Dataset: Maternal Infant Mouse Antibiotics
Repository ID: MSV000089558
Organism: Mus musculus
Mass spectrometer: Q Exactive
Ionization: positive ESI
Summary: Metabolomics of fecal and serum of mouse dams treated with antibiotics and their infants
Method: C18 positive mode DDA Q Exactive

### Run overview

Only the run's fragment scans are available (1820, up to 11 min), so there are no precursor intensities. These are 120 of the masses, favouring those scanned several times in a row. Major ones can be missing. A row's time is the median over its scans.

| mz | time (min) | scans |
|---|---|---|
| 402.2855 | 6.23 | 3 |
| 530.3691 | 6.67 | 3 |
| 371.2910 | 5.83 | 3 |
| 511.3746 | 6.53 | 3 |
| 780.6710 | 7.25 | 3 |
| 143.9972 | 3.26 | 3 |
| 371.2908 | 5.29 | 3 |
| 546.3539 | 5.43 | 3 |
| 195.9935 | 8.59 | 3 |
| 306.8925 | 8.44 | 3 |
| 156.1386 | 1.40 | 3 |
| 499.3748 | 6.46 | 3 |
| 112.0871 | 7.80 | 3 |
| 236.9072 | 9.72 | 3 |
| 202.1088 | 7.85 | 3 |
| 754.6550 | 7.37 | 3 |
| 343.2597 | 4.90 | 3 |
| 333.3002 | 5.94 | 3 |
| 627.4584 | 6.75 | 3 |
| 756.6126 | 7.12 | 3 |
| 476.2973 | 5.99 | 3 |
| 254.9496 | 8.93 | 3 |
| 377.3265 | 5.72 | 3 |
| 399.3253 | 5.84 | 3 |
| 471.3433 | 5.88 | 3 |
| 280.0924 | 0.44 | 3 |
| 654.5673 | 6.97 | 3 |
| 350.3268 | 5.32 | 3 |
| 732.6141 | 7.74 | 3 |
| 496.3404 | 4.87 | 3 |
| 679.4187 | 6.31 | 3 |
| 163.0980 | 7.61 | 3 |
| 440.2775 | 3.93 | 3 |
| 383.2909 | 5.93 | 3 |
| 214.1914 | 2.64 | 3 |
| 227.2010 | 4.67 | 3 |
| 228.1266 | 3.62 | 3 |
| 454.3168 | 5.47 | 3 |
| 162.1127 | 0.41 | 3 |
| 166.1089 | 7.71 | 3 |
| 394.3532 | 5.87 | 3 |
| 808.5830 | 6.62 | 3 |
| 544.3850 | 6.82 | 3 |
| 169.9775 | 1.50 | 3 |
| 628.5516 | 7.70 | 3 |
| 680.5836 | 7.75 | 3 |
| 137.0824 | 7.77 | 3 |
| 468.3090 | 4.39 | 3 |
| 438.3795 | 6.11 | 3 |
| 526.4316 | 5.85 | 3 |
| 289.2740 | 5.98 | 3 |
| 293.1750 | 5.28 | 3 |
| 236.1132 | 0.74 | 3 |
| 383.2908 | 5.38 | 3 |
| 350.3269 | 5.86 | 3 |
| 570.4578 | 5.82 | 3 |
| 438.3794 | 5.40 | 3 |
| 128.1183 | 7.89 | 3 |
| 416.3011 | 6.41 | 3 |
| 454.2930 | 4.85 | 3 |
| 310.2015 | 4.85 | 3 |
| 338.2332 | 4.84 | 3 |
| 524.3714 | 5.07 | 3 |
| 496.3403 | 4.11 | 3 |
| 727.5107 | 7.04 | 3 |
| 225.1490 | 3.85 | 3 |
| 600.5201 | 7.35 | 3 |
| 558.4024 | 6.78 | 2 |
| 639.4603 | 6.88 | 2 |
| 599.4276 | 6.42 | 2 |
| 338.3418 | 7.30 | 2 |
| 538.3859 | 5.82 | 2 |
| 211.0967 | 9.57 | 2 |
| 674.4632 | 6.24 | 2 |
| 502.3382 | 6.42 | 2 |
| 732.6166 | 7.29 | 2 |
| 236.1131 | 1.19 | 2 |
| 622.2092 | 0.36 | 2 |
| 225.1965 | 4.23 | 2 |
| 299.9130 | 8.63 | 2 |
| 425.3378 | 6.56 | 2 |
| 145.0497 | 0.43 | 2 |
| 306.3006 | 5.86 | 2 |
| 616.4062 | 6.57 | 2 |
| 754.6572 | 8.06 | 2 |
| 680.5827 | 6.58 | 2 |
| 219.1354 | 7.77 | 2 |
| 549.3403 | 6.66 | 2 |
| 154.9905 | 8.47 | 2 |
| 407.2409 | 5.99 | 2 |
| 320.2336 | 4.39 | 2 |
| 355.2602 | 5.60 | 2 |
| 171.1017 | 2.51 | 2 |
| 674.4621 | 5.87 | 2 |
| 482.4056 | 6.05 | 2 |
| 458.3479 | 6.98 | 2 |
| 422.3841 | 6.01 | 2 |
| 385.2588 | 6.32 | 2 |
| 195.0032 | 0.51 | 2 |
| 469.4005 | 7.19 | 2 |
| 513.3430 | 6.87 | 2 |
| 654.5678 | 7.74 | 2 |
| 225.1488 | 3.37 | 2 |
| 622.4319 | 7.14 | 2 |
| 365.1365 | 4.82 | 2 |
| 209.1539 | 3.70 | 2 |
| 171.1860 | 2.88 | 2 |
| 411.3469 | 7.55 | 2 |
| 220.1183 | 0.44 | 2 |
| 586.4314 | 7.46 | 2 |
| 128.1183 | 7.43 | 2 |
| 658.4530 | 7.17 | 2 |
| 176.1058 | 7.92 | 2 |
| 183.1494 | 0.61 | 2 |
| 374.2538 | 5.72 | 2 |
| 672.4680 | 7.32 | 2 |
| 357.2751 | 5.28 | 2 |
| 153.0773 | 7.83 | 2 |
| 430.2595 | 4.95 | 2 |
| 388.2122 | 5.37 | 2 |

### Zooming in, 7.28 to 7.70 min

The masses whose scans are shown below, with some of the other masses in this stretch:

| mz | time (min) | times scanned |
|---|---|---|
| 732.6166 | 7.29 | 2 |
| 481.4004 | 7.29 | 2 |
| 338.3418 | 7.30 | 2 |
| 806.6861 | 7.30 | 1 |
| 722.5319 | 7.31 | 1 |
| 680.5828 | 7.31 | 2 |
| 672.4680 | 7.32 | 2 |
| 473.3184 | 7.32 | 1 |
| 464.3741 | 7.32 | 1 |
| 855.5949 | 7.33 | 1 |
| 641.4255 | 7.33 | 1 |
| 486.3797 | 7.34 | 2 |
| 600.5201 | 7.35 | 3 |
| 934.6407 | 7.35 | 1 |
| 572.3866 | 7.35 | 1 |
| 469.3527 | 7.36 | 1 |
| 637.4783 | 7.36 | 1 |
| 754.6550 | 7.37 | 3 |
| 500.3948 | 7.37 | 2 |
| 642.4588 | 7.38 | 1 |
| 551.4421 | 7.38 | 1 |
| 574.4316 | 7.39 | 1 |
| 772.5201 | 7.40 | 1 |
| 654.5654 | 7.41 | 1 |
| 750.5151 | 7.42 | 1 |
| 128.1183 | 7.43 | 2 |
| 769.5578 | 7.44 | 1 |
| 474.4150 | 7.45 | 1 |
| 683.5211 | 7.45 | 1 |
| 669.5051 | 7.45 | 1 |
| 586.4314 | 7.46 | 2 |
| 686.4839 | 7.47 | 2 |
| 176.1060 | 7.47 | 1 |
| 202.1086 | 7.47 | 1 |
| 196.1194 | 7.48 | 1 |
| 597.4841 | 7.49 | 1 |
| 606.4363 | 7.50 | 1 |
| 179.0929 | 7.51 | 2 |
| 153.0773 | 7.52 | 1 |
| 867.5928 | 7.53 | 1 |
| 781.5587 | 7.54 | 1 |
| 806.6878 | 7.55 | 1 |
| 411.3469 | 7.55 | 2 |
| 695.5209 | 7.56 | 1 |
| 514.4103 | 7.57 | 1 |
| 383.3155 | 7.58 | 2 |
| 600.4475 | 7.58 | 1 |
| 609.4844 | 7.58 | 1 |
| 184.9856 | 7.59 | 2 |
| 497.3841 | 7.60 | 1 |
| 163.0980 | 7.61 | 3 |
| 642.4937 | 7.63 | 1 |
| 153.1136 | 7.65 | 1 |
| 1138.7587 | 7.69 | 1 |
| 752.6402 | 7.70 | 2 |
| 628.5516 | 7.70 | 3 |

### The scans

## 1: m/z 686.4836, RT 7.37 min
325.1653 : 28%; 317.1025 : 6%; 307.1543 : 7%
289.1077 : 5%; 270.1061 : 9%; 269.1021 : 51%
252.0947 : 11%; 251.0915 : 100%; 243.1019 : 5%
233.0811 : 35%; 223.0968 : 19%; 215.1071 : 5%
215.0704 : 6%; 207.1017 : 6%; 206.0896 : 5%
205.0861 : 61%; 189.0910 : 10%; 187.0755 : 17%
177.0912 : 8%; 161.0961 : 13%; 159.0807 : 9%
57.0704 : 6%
Likely formula C37H64O10 ([M+NH4]+, ion C37H68NO10+).
Fragment ions:
325.1653 C17H25O6+
317.1025 C17H17O6+
307.1543 C17H23O5+
289.1077 C16H17O5+
269.1021 C13H17O6+
251.0915 C13H15O5+
243.1019 C15H15O3+
233.0811 C13H13O4+
223.0968 C12H15O4+
215.1071 C14H15O2+
215.0704 C13H11O3+
207.1017 C12H15O3+
205.0861 C12H13O3+
189.0910 C12H13O2+
187.0755 C12H11O2+
177.0912 C11H13O2+
161.0961 C11H13O+
159.0807 C11H11O+
57.0704 C4H9+

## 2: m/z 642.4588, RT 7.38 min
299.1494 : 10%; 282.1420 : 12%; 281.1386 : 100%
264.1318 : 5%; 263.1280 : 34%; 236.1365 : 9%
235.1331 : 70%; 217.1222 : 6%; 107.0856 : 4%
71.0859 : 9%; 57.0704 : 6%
Fragments with one fitting formula: 71.0859 C5H11+, 57.0704 C4H9+. Formula: undetermined. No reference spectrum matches.

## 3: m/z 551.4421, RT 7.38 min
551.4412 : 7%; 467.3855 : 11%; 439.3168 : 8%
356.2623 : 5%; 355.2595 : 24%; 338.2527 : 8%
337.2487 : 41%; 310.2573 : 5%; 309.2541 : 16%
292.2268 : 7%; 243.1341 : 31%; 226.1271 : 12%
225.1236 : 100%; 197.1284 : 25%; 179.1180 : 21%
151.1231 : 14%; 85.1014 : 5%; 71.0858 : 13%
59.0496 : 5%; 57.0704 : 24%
Best ion formula, uncertain: C32H59N2O5+.
Fragment ions:
551.4412 C32H59N2O5+ precursor
467.3855 C27H51N2O4+
439.3168 C24H43N2O5+
355.2595 C19H35N2O4+
337.2487 C19H33N2O3+
309.2541 C18H33N2O2+
292.2268 C18H30NO2+
243.1341 C11H19N2O4+
225.1236 C11H17N2O3+
197.1284 C10H17N2O2+
179.1180 C10H15N2O+
151.1231 C9H15N2+
85.1014 C6H13+
71.0858 C5H11+
59.0496 C3H7O+
57.0704 C4H9+

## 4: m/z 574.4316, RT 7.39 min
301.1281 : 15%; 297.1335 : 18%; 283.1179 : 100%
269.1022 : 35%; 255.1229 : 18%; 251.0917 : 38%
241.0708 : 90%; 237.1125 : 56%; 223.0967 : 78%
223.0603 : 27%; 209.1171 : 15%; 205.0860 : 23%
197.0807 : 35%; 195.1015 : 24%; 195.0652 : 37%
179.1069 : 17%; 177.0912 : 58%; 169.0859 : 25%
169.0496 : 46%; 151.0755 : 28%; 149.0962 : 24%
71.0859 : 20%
Likely formula C31H56O8 ([M+NH4]+, ion C31H60NO8+).
Fragment ions:
301.1281 C14H21O7+
297.1335 C15H21O6+
283.1179 C14H19O6+
269.1022 C13H17O6+
255.1229 C13H19O5+
251.0917 C13H15O5+
241.0708 C11H13O6+
237.1125 C13H17O4+
223.0967 C12H15O4+
223.0603 C11H11O5+
209.1171 C12H17O3+
205.0860 C12H13O3+
197.0807 C10H13O4+
195.1015 C11H15O3+
195.0652 C10H11O4+
179.1069 C11H15O2+
177.0912 C11H13O2+
169.0859 C9H13O3+
169.0496 C8H9O4+
151.0755 C9H11O2+
149.0962 C10H13O+
71.0859 C5H11+

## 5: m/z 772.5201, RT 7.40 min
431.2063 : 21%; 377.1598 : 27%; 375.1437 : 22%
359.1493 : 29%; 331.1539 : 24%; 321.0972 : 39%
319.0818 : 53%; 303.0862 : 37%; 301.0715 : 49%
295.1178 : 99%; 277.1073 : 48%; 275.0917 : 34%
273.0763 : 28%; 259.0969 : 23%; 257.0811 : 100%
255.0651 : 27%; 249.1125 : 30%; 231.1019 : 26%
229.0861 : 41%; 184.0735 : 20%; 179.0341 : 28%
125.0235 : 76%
Fragments with one fitting formula: 125.0235 C6H5O3+. Formula: undetermined. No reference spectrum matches.

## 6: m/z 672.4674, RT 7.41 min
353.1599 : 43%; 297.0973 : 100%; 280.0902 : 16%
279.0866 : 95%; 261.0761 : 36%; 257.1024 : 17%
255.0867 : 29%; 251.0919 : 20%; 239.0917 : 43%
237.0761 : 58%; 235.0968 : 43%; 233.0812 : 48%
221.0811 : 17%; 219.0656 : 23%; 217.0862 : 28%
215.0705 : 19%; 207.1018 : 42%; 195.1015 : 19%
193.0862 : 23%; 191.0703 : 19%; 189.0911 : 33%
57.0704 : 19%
Fragments with one fitting formula: 57.0704 C4H9+. Formula: undetermined. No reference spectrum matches.

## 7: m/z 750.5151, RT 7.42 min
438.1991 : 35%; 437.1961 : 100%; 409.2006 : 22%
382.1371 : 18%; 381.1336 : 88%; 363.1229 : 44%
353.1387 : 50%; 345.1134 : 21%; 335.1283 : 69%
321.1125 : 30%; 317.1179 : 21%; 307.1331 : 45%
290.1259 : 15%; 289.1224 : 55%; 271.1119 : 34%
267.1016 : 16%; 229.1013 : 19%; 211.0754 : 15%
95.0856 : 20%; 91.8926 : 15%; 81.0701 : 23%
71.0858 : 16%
Fragments with one fitting formula: 95.0856 C7H11+, 81.0701 C6H9+, 71.0858 C5H11+. Formula: undetermined. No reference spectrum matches.

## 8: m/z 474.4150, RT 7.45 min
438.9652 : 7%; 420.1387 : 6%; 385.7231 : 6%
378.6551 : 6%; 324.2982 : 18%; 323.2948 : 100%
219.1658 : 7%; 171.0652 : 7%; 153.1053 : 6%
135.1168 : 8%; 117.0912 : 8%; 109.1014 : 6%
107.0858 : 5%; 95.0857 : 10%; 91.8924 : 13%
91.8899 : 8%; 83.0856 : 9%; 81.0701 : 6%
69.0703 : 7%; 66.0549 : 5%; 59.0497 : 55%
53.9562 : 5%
Fragments with one fitting formula: 135.1168 C10H15+, 117.0912 C6H13O2+, 109.1014 C8H13+, 107.0858 C8H11+, 95.0857 C7H11+, 83.0856 C6H11+, 81.0701 C6H9+, 69.0703 C5H9+, 59.0497 C3H7O+. Ranked ion formulas (unconfirmed): C27H56NO5+ 0.21. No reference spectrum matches.

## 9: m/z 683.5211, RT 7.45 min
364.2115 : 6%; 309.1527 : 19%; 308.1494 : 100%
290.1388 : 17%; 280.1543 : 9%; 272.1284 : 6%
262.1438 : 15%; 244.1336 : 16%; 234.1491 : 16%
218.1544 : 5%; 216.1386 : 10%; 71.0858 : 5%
Best ion formula, uncertain: C38H71N2O8+.
Fragment ions:
364.2115 C20H30NO5+
308.1494 C16H22NO5+
290.1388 C16H20NO4+
280.1543 C15H22NO4+
272.1284 C16H18NO3+
262.1438 C15H20NO3+
244.1336 C15H18NO2+
234.1491 C14H20NO2+
218.1544 C14H20NO+
216.1386 C14H18NO+
71.0858 C5H11+

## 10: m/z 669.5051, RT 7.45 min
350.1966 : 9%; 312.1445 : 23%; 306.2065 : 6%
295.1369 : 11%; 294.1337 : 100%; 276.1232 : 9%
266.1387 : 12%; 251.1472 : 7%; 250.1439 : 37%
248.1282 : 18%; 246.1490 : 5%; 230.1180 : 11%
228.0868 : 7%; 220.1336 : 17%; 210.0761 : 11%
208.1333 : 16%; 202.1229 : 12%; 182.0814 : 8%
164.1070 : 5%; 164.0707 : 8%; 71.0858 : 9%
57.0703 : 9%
Ranked ion formulas (unconfirmed): C37H69N2O8+ 0.79. Assuming C37H69N2O8+: assigned product ions: 350.1966 C19H28NO5+, 312.1445 C15H22NO6+, 306.2065 C18H28NO3+, 294.1337 C15H20NO5+, 276.1232 C15H18NO4+, 266.1387 C14H20NO4+, 250.1439 C14H20NO3+, 248.1282 C14H18NO3+, 246.1490 C15H20NO2+, 230.1180 C14H16NO2+, 228.0868 C10H14NO5+, 220.1336 C13H18NO2+, 210.0761 C10H12NO4+, 208.1333 C12H18NO2+, 202.1229 C13H16NO+, 182.0814 C9H12NO3+, 164.1070 C10H14NO+, 164.0707 C9H10NO2+, 71.0858 C5H11+, 57.0703 C4H9+. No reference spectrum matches.

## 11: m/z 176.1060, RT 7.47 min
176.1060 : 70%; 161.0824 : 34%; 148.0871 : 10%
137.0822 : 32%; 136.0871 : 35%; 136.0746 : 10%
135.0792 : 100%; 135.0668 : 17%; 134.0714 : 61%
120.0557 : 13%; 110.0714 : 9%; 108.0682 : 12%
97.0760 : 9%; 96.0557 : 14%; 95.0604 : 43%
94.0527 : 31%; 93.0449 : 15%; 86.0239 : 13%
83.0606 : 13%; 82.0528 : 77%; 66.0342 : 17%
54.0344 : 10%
Fragments with one fitting formula: 161.0824 C8H9N4+, 148.0871 C8H10N3+, 137.0822 C6H9N4+, 136.0871 C7H10N3+, 135.0668 C6H7N4+, 134.0714 C7H8N3+, 120.0557 C6H6N3+, 110.0714 C5H8N3+, 66.0342 C4H4N+, 54.0344 C3H4N+. Formula: undetermined. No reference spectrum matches.

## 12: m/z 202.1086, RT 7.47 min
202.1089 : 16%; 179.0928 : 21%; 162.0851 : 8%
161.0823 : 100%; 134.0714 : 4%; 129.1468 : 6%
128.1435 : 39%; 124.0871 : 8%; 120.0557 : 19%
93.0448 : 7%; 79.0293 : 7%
Composition C10H12N5+; not identified further.
Fragment ions:
202.1089 C10H12N5+ precursor
161.0823 C8H9N4+
134.0714 C7H8N3+
124.0871 C6H10N3+
120.0557 C6H6N3+
93.0448 C5H5N2+
79.0293 C4H3N2+

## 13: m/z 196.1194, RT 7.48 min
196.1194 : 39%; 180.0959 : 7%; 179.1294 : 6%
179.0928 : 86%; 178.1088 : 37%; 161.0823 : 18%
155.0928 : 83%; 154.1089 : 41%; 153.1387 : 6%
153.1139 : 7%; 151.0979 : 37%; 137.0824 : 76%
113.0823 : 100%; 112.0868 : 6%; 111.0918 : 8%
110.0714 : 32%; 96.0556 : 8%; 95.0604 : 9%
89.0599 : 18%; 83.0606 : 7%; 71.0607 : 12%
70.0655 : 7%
Composition C8H14N5O+; not identified further.
Fragment ions:
196.1194 C8H14N5O+ precursor
179.0928 C8H11N4O+
178.1088 C8H12N5+
161.0823 C8H9N4+
155.0928 C6H11N4O+
154.1089 C6H12N5+
153.1139 C7H13N4+
151.0979 C7H11N4+
137.0824 C6H9N4+
113.0823 C4H9N4+
112.0868 C5H10N3+
111.0918 C6H11N2+
110.0714 C5H8N3+
96.0556 C4H6N3+
95.0604 C5H7N2+
83.0606 C4H7N2+
71.0607 C3H7N2+
70.0655 C4H8N+

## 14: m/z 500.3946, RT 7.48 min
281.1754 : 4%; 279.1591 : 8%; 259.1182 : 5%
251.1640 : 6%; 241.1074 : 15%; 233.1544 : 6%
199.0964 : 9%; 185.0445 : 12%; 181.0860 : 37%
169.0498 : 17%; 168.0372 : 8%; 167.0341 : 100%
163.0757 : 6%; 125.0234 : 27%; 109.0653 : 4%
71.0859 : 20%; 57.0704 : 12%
Fragments with one fitting formula: 169.0498 C8H9O4+, 125.0234 C6H5O3+, 71.0859 C5H11+, 57.0704 C4H9+. Formula: undetermined. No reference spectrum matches.

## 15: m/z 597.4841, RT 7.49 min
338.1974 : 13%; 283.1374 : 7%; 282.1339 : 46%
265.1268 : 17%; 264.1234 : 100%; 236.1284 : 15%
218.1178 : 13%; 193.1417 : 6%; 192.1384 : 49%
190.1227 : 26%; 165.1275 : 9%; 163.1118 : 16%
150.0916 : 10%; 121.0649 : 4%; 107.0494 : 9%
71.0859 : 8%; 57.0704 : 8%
Fragments with one fitting formula: 165.1275 C11H17O+, 163.1118 C11H15O+, 150.0916 C9H12NO+, 107.0494 C7H7O+, 71.0859 C5H11+, 57.0704 C4H9+. Formula: undetermined. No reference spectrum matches.

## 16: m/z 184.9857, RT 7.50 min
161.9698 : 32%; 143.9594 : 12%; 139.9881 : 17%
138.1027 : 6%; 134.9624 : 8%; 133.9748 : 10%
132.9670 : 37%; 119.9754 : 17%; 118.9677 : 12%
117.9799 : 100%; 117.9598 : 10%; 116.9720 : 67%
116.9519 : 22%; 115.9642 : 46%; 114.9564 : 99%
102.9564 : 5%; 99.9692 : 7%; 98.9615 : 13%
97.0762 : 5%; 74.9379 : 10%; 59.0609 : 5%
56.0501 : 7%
Reads as inorganic or metal-containing ion. This scan alone may not settle the call.

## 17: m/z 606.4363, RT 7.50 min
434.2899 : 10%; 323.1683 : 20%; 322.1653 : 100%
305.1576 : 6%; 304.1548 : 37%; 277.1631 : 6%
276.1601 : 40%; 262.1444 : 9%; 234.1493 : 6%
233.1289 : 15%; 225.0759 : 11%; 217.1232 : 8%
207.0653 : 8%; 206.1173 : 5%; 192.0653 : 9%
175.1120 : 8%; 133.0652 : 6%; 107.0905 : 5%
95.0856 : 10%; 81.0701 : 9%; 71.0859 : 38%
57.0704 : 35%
Ranked ion formulas (unconfirmed): C35H60NO7+ 0.74. Assuming C35H60NO7+: assigned ions: 434.2899 C25H40NO5+, 322.1653 C17H24NO5+, 304.1548 C17H22NO4+, 276.1601 C16H22NO3+, 262.1444 C15H20NO3+, 234.1493 C14H20NO2+, 225.0759 C11H13O5+, 217.1232 C14H17O2+, 207.0653 C11H11O4+, 206.1173 C12H16NO2+, 192.0653 C10H10NO3+, 175.1120 C12H15O+, 133.0652 C9H9O+, 95.0856 C7H11+, 81.0701 C6H9+, 71.0859 C5H11+, 57.0704 C4H9+. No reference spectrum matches.

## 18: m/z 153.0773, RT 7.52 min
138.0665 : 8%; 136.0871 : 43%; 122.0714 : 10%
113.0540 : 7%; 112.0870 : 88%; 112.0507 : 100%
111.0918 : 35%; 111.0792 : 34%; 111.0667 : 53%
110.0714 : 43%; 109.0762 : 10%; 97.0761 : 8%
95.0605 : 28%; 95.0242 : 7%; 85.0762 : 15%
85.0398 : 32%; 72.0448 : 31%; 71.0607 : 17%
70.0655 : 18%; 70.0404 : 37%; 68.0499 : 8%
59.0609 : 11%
Best ion formula, uncertain: C6H9N4O+.
Fragment ions:
112.0507 C4H6N3O+
111.0667 C4H7N4+
110.0714 C5H8N3+
97.0761 C5H9N2+
95.0605 C5H7N2+
95.0242 C4H3N2O+
85.0762 C4H9N2+
85.0398 C3H5N2O+
72.0448 C3H6NO+
71.0607 C3H7N2+
70.0655 C4H8N+
68.0499 C4H6N+
59.0609 C2H7N2+

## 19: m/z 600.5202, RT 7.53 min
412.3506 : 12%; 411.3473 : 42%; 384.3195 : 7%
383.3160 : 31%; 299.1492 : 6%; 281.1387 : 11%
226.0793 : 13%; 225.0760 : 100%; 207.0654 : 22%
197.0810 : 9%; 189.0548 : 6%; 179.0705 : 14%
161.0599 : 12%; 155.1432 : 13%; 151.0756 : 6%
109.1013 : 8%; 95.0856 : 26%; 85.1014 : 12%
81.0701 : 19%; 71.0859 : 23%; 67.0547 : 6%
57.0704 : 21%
triacylglycerol; TG 32:0; C35H66O6; [M+NH4]+. Sum composition; the individual chains are not resolved.
Fragment ions:
411.3473 C25H47O4+
383.3160 C23H43O4+
197.0810 C10H13O4+
179.0705 C10H11O3+
161.0599 C10H9O2+
155.1432 C10H19O+
151.0756 C9H11O2+
109.1013 C8H13+
95.0856 C7H11+
85.1014 C6H13+
81.0701 C6H9+
71.0859 C5H11+
67.0547 C5H7+
57.0704 C4H9+

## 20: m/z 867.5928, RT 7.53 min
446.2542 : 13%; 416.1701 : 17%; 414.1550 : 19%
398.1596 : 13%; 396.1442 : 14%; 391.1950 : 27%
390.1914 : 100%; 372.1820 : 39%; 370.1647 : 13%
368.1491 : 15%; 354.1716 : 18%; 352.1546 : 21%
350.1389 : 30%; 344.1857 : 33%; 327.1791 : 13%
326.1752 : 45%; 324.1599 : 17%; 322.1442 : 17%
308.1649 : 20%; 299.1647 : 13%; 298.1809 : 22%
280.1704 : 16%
Formula: undetermined. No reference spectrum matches.

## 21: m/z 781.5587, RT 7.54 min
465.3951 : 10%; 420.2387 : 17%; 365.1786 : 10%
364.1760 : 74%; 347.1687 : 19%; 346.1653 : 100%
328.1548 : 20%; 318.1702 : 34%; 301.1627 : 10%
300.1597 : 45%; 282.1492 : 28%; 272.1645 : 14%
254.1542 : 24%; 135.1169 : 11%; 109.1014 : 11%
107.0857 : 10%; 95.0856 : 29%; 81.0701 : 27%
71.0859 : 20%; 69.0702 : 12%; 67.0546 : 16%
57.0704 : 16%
Fragments with one fitting formula: 135.1169 C10H15+, 109.1014 C8H13+, 107.0857 C8H11+, 95.0856 C7H11+, 81.0701 C6H9+, 71.0859 C5H11+, 69.0702 C5H9+, 67.0546 C5H7+, 57.0704 C4H9+. Formula: undetermined. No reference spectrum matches.

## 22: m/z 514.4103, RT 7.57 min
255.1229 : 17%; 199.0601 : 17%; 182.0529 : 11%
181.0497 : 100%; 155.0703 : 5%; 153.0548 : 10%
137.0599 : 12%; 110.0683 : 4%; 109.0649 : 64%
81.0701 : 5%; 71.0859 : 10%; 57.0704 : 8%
Best ion formula, uncertain: C29H56NO6+. Another ion of the same compound would help confirm this.
Fragment ions:
255.1229 C13H19O5+
199.0601 C9H11O5+
181.0497 C9H9O4+
155.0703 C8H11O3+
153.0548 C8H9O3+
137.0599 C8H9O2+
109.0649 C7H9O+
81.0701 C6H9+
71.0859 C5H11+
57.0704 C4H9+

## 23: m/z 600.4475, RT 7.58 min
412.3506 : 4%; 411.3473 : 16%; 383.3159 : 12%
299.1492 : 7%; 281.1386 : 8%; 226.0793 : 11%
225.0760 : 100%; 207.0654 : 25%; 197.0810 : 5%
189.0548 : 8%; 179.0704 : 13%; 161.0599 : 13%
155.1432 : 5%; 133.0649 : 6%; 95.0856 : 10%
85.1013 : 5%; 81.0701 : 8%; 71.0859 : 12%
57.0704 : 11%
Likely formula C33H58O8 ([M+NH4]+, ion C33H62NO8+). Class: Carboxylic acids and derivatives.
Fragment ions:
411.3473 C25H47O4+
383.3159 C23H43O4+
299.1492 C15H23O6+
281.1386 C15H21O5+
225.0760 C11H13O5+
207.0654 C11H11O4+
197.0810 C10H13O4+
189.0548 C11H9O3+
179.0704 C10H11O3+
161.0599 C10H9O2+
155.1432 C10H19O+
133.0649 C9H9O+
95.0856 C7H11+
85.1013 C6H13+
81.0701 C6H9+
71.0859 C5H11+
57.0704 C4H9+

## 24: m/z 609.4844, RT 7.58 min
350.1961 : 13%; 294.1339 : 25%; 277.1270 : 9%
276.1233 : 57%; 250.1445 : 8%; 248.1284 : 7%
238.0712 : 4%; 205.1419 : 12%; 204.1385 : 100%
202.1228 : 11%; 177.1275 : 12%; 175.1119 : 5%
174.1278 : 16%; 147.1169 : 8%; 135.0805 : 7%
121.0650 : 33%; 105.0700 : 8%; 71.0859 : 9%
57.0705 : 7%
Fragments with one fitting formula: 174.1278 C12H16N+, 147.1169 C11H15+, 135.0805 C9H11O+, 121.0650 C8H9O+, 105.0700 C8H9+, 71.0859 C5H11+, 57.0705 C4H9+. Formula: undetermined. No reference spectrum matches.

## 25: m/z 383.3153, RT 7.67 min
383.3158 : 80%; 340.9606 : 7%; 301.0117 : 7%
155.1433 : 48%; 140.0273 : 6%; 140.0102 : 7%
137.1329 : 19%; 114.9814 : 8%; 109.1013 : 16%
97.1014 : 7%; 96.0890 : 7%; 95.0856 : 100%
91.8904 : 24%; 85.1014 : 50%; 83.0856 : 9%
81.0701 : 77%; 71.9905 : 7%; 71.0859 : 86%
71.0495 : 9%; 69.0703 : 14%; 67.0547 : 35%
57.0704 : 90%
Composition C23H43O4+; not identified further. Class: Glycerolipids.
Fragment ions:
383.3158 C23H43O4+ precursor
155.1433 C10H19O+
137.1329 C10H17+
109.1013 C8H13+
97.1014 C7H13+
95.0856 C7H11+
85.1014 C6H13+
83.0856 C6H11+
81.0701 C6H9+
71.0859 C5H11+
71.0495 C4H7O+
69.0703 C5H9+
67.0547 C5H7+
57.0704 C4H9+

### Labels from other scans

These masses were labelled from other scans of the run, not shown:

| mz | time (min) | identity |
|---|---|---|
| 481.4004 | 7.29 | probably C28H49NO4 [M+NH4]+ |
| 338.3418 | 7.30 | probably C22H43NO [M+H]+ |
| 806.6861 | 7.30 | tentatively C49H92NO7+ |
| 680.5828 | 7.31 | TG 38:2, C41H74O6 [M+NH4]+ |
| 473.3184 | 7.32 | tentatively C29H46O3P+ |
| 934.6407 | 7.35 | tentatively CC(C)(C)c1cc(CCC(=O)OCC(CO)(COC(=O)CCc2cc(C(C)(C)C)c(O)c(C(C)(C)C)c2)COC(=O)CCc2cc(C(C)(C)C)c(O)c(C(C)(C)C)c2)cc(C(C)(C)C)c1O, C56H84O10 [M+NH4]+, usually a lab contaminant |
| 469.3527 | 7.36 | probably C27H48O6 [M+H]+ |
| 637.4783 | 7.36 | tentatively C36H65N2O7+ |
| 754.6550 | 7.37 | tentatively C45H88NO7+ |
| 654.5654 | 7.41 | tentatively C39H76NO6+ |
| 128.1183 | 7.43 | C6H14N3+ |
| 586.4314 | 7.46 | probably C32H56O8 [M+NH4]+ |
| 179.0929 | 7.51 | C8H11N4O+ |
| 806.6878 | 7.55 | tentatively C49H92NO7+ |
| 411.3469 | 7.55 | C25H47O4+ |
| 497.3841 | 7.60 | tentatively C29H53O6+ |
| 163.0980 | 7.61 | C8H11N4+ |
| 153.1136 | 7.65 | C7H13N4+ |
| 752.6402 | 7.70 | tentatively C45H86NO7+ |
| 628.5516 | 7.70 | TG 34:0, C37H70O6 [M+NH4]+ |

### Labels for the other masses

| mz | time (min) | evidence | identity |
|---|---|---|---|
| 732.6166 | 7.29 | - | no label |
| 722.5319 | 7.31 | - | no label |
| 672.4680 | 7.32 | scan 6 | no label |
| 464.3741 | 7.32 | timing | probably [M+H]+ of the molecule that gives 481.4004 (C28H49NO4) |
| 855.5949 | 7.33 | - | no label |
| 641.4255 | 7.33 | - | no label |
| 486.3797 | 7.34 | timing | probably [M+NH4]+ of the molecule that gives 469.3527 (C27H48O6) |
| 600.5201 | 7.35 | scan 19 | TG 32:0, C35H66O6 [M+NH4]+ |
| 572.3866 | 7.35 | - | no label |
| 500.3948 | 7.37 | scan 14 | no label |
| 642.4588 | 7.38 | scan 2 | no label |
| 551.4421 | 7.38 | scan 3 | tentatively C32H59N2O5+ |
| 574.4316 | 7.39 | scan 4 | probably C31H56O8 [M+NH4]+ |
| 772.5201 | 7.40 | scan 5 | no label |
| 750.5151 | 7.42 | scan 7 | no label |
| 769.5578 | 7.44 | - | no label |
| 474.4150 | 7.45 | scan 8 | no label |
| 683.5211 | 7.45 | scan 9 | tentatively C38H71N2O8+ |
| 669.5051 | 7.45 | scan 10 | no label |
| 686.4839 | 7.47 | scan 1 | probably C37H64O10 [M+NH4]+ |
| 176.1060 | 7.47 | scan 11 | no label |
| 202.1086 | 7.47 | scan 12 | C10H12N5+ |
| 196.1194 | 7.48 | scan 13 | C8H14N5O+ |
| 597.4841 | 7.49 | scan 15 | no label |
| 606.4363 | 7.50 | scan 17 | no label |
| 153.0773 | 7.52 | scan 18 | tentatively C6H9N4O+ |
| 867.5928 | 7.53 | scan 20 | no label |
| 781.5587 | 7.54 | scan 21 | no label |
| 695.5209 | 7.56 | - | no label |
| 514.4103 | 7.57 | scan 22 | tentatively C29H56NO6+ |
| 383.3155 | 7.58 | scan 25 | C23H43O4+ |
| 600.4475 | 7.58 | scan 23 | probably C33H58O8 [M+NH4]+ |
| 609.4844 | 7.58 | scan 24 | no label |
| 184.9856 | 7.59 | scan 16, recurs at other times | probably an inorganic or metal-containing ion (perhaps background, or a peak's tail) |
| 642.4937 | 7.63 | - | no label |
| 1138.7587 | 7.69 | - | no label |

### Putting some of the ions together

- At 7.29 min, 2 masses probably come from one molecule, C28H49NO4: 481.4004 [M+NH4]+ and 464.3741 [M+H]+.
- At 7.36 min, 2 masses probably come from one molecule, C27H48O6: 469.3527 [M+H]+ and 486.3797 [M+NH4]+.